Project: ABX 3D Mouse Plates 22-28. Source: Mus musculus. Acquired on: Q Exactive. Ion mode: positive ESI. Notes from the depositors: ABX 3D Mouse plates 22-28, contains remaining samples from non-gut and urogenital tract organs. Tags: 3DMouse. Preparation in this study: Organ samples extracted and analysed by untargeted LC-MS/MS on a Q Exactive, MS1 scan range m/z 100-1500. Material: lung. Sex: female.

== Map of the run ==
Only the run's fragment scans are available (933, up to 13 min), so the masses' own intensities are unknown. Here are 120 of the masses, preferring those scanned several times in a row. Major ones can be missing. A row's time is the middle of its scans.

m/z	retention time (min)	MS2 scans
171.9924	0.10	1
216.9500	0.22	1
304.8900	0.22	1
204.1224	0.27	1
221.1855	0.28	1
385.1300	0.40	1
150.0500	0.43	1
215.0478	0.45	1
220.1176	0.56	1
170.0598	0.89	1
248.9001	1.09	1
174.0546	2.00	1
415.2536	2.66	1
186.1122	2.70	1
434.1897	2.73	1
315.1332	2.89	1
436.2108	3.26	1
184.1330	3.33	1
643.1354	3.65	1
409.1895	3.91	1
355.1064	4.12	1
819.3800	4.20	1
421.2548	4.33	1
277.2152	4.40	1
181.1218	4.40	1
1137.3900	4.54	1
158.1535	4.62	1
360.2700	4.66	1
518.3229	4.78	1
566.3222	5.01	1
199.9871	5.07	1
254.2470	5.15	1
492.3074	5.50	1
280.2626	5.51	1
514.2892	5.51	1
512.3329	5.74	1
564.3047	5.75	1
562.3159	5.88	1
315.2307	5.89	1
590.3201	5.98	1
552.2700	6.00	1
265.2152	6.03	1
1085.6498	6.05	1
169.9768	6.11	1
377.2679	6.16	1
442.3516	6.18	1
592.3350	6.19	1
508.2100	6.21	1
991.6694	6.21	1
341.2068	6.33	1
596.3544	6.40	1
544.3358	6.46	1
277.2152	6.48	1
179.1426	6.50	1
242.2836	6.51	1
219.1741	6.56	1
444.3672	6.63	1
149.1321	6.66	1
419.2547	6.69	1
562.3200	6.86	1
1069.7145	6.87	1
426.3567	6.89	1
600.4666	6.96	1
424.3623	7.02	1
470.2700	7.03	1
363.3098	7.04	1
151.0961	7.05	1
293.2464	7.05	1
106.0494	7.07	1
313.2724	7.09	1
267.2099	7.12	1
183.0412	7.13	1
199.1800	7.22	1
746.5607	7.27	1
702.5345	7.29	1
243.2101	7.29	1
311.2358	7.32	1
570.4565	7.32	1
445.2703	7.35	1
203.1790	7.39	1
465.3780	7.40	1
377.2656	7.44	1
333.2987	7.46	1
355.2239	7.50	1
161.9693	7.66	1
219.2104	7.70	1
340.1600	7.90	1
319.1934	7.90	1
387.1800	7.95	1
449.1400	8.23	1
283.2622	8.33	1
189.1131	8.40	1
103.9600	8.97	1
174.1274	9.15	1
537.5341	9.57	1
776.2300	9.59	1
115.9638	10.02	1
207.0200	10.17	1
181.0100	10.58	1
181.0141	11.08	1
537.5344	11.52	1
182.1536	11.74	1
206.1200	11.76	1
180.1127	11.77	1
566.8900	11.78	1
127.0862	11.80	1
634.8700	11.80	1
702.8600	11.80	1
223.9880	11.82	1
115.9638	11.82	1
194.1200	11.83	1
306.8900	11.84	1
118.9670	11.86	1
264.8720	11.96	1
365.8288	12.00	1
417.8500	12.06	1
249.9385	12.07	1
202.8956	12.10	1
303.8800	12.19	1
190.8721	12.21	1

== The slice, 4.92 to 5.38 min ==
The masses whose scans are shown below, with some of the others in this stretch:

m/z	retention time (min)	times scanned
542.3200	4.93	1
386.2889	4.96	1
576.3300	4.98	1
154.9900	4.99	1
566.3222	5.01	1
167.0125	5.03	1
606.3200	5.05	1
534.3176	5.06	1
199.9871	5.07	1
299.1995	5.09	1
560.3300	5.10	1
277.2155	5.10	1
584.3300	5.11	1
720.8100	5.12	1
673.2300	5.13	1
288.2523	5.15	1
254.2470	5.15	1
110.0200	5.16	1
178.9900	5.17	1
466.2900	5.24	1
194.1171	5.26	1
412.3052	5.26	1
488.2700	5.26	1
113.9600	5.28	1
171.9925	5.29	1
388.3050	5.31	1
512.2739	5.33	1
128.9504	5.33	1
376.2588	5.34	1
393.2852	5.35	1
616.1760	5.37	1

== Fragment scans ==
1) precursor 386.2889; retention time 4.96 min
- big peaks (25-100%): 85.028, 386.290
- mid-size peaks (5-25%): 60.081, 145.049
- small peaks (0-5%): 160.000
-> Tentatively the lipid CAR 14:1;O (C21H39NO5, [M+H]+). Estimated probability 0.61.
Assigned peaks:
  m/z 386.290 precursor
  m/z 145.049 C6H9O4+
  m/z 85.028 C4H5O2+
  m/z 60.081 C3H10N+

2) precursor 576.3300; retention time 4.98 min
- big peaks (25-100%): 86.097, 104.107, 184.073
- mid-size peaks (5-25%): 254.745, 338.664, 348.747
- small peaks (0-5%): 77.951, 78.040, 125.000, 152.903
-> C28H51NO9P+; most likely C28H50NO9P as [M+H]+. No structure assigned. Estimated probability 0.96. Likely class: Glycerophospholipids.
Assigned peaks:
  m/z 184.073 C5H15NO4P+
  m/z 125.000 C2H6O4P+
  m/z 104.107 C5H14NO+
  m/z 86.097 C5H12N+

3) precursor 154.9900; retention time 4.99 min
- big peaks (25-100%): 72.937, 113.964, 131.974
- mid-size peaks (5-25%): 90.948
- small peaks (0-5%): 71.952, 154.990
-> Likely inorganic or metal-containing ion. Estimated probability 0.80.

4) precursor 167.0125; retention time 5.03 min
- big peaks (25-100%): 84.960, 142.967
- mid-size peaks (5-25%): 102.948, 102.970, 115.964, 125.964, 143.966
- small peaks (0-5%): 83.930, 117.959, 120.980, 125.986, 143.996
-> Likely inorganic or metal-containing ion. Estimated probability 0.80.

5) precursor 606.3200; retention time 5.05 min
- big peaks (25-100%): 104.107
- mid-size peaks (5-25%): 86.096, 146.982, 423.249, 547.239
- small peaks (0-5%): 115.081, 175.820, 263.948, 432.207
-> Low-mass fragments fit 104.107 C5H14NO+, 86.096 C5H12N+. Commonly read as 104.107 (choline), 86.096 (leucine or isoleucine immonium), though other structures fit. No confident formula. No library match.

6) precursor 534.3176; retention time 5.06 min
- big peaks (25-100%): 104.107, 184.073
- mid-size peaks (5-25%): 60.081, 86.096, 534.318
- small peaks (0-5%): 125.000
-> Likely the lipid PC 18:2 (C26H48NO8P, [M+H]+). Estimated probability 0.88.
Assigned peaks:
  m/z 534.318 precursor
  m/z 184.073 C5H15NO4P+
  m/z 104.107 C5H14NO+
  m/z 86.096 C5H12N+
  m/z 60.081 C3H10N+

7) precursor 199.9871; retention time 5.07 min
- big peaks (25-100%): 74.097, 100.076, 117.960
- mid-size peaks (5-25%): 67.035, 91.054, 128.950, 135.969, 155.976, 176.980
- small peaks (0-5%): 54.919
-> Likely inorganic or metal-containing ion. Estimated probability 0.80.

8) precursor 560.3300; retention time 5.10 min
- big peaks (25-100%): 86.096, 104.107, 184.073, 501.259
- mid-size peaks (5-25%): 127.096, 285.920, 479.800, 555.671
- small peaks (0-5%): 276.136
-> Likely the lipid LPC 18:1;O (C26H52NO8P, [M+Na]+). Another ion of the same compound would help confirm this. Estimated probability 0.83.
Assigned peaks:
  m/z 501.259 C23H43NaO8P+ loss of C3H9N
  m/z 104.107 C5H14NO+
  m/z 86.096 C5H12N+

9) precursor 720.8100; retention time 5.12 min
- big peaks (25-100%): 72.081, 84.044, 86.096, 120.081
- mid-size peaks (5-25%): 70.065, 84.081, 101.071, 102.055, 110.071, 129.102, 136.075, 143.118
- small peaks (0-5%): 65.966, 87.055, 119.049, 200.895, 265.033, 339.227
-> Low-mass fragments fit 143.118 C7H15N2O+, 136.075 C8H10NO+, 129.102 C6H13N2O+, 120.081 C8H10N+, 110.071 C5H8N3+, 102.055 C4H8NO2+, 101.071 C4H9N2O+, 86.096 C5H12N+, 84.081 C5H10N+, 84.044 C4H6NO+, 72.081 C4H10N+, 70.065 C4H8N+. Commonly read as 136.075 (tyrosine immonium), 120.081 (phenylalanine immonium), 86.096 (leucine or isoleucine immonium), though other structures fit. No confident formula. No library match.

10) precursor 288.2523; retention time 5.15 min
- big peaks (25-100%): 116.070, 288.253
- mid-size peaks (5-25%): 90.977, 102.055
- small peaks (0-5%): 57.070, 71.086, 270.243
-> Likely 2-(dodecylamino)-3-hydroxybutanoic acid, CCCCCCCCCCCCNC(C(=O)O)C(C)O or a close isomer (C16H33NO3, [M+H]+). Estimated probability 0.80.
Chance of each structure for C16H33NO3 [M+H]+:
  0.35 2-(dodecylamino)-3-hydroxybutanoic acid, CCCCCCCCCCCCNC(C(=O)O)C(C)O
  0.06 3-[2-hydroxydodecyl(methyl)amino]propanoic acid, CCCCCCCCCCC(O)CN(C)CCC(=O)O
  0.59 not listed
Assigned peaks:
  m/z 288.253 precursor
  m/z 270.243 C16H32NO2+ loss of H2O
  m/z 116.070 C5H10NO2+ loss of C11H24O
  m/z 102.055 C4H8NO2+ loss of C12H26O
  m/z 57.070 C4H9+

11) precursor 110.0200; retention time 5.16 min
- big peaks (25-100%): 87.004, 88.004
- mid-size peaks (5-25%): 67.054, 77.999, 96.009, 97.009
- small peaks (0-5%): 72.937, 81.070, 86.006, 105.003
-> Likely inorganic or metal-containing ion. Estimated probability 0.91.

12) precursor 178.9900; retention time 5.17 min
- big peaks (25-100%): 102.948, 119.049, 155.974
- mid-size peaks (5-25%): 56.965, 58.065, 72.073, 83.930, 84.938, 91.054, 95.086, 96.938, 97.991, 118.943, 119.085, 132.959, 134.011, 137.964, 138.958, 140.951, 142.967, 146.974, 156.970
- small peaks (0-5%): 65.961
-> Likely inorganic or metal-containing ion. Estimated probability 0.80.

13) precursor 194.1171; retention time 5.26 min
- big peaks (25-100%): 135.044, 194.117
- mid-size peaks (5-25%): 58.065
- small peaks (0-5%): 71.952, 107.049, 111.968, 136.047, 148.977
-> Tentatively (4-carboxyphenyl)methyl-trimethylazanium, C[N+](C)(C)Cc1ccc(C(=O)O)cc1 (C11H16NO2, [M]+). Estimated probability 0.57.
Chance of each structure for C11H16NO2 [M]+:
  0.57 (4-carboxyphenyl)methyl-trimethylazanium, C[N+](C)(C)Cc1ccc(C(=O)O)cc1
  0.06 (3-carboxyphenyl)methyl-trimethylazanium, C[N+](C)(C)Cc1cccc(C(=O)O)c1
  0.37 not listed
Assigned peaks:
  m/z 194.117 precursor
  m/z 135.044 C8H7O2+ loss of C3H9N
  m/z 107.049 C7H7O+ loss of C4H9NO
  m/z 58.065 C3H8N+ loss of C8H8O2

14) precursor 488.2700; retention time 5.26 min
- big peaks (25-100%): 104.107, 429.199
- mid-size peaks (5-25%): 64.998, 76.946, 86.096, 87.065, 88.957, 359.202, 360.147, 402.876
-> Low-mass fragments fit 104.107 C5H14NO+, 86.096 C5H12N+. Commonly read as 104.107 (choline), though other structures fit. No confident formula. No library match.

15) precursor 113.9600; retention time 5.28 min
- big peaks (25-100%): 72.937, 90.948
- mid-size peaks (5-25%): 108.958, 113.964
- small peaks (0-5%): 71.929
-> Likely inorganic or metal-containing ion. Estimated probability 0.80.

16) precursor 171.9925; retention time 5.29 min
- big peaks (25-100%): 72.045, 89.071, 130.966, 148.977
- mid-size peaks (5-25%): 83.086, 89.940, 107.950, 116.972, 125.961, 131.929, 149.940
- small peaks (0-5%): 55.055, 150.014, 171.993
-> Likely inorganic or metal-containing ion. Estimated probability 0.80.

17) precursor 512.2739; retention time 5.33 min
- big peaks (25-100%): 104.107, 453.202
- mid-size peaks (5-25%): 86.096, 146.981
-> Tentatively the lipid LPC 16:3 (C24H44NO7P, [M+Na]+). Estimated probability 0.52.
Assigned peaks:
  m/z 453.202 C21H35NaO7P+ loss of C3H9N
  m/z 146.981 C2H5NaO4P+
  m/z 104.107 C5H14NO+
  m/z 86.096 C5H12N+

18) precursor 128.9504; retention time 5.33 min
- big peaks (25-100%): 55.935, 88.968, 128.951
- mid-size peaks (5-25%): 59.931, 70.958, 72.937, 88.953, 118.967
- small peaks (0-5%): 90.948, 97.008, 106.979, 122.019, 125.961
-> Likely inorganic or metal-containing ion. Estimated probability 0.80.

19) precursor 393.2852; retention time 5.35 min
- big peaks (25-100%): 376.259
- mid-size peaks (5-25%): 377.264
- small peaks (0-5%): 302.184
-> Tentatively CC(C)(C)C(=O)Nc1cc(NC(=O)C(C)(C)C)cc(NC(=O)C(C)(C)C)c1 (C21H33N3O3, [M+NH4]+). Estimated probability 0.64. Likely class: Benzene and substituted derivatives.
Chance of each structure for C21H33N3O3 [M+NH4]+:
  0.64 CC(C)(C)C(=O)Nc1cc(NC(=O)C(C)(C)C)cc(NC(=O)C(C)(C)C)c1
  0.05 N-[3,5-bis(2-methylbutanoylamino)phenyl]-2-methylbutanamide, CCC(C)C(=O)Nc1cc(NC(=O)C(C)CC)cc(NC(=O)C(C)CC)c1
  0.31 not listed
Assigned peaks:
  m/z 376.259 C21H34N3O3+ loss of NH3

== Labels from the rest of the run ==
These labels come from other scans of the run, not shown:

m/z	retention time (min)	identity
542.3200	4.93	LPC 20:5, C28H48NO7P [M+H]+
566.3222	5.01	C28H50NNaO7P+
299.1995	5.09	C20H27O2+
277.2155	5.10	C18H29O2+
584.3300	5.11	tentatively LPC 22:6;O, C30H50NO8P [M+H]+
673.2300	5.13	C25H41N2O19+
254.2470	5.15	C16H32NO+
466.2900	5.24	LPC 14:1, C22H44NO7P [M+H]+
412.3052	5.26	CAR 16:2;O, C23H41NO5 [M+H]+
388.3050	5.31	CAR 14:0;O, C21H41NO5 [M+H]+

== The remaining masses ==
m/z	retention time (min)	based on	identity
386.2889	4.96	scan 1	tentatively CAR 14:1;O, C21H39NO5 [M+H]+
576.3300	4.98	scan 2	probably C28H50NO9P [M+H]+
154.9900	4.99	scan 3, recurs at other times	probably an inorganic or metal-containing ion (perhaps background, or a peak's tail)
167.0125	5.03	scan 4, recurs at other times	probably an inorganic or metal-containing ion (perhaps background, or a peak's tail)
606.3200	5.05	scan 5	unknown
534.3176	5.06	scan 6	likely PC 18:2, C26H48NO8P [M+H]+
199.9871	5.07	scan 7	probably an inorganic or metal-containing ion
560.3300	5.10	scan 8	likely LPC 18:1;O, C26H52NO8P [M+Na]+
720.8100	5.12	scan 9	unknown
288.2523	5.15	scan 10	likely 2-(dodecylamino)-3-hydroxybutanoic acid or an isomer, C16H33NO3 [M+H]+
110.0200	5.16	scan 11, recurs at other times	probably an inorganic or metal-containing ion (perhaps background, or a peak's tail)
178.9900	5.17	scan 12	probably an inorganic or metal-containing ion
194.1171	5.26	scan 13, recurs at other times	tentatively (4-carboxyphenyl)methyl-trimethylazanium, C11H16NO2 [M]+, usually a lab contaminant (perhaps background, or a peak's tail)
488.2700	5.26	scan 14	unknown
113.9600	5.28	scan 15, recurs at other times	probably an inorganic or metal-containing ion (perhaps background, or a peak's tail)
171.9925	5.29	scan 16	probably an inorganic or metal-containing ion
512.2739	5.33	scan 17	tentatively LPC 16:3, C24H44NO7P [M+Na]+
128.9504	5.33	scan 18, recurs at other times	probably an inorganic or metal-containing ion (perhaps background, or a peak's tail)
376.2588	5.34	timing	probably [M+H]+ of the molecule that gives 393.2852 (C21H33N3O3), usually a lab contaminant
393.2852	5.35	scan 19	tentatively CC(C)(C)C(=O)Nc1cc(NC(=O)C(C)(C)C)cc(NC(=O)C(C)(C)C)c1, C21H33N3O3 [M+NH4]+, usually a lab contaminant
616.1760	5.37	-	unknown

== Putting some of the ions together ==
- At 5.35 min, 2 masses probably come from one molecule, tentatively CC(C)(C)C(=O)Nc1cc(NC(=O)C(C)(C)C)cc(NC(=O)C(C)(C)C)c1 (C21H33N3O3), usually a lab contaminant: 393.2852 [M+NH4]+ and 376.2588 [M+H]+.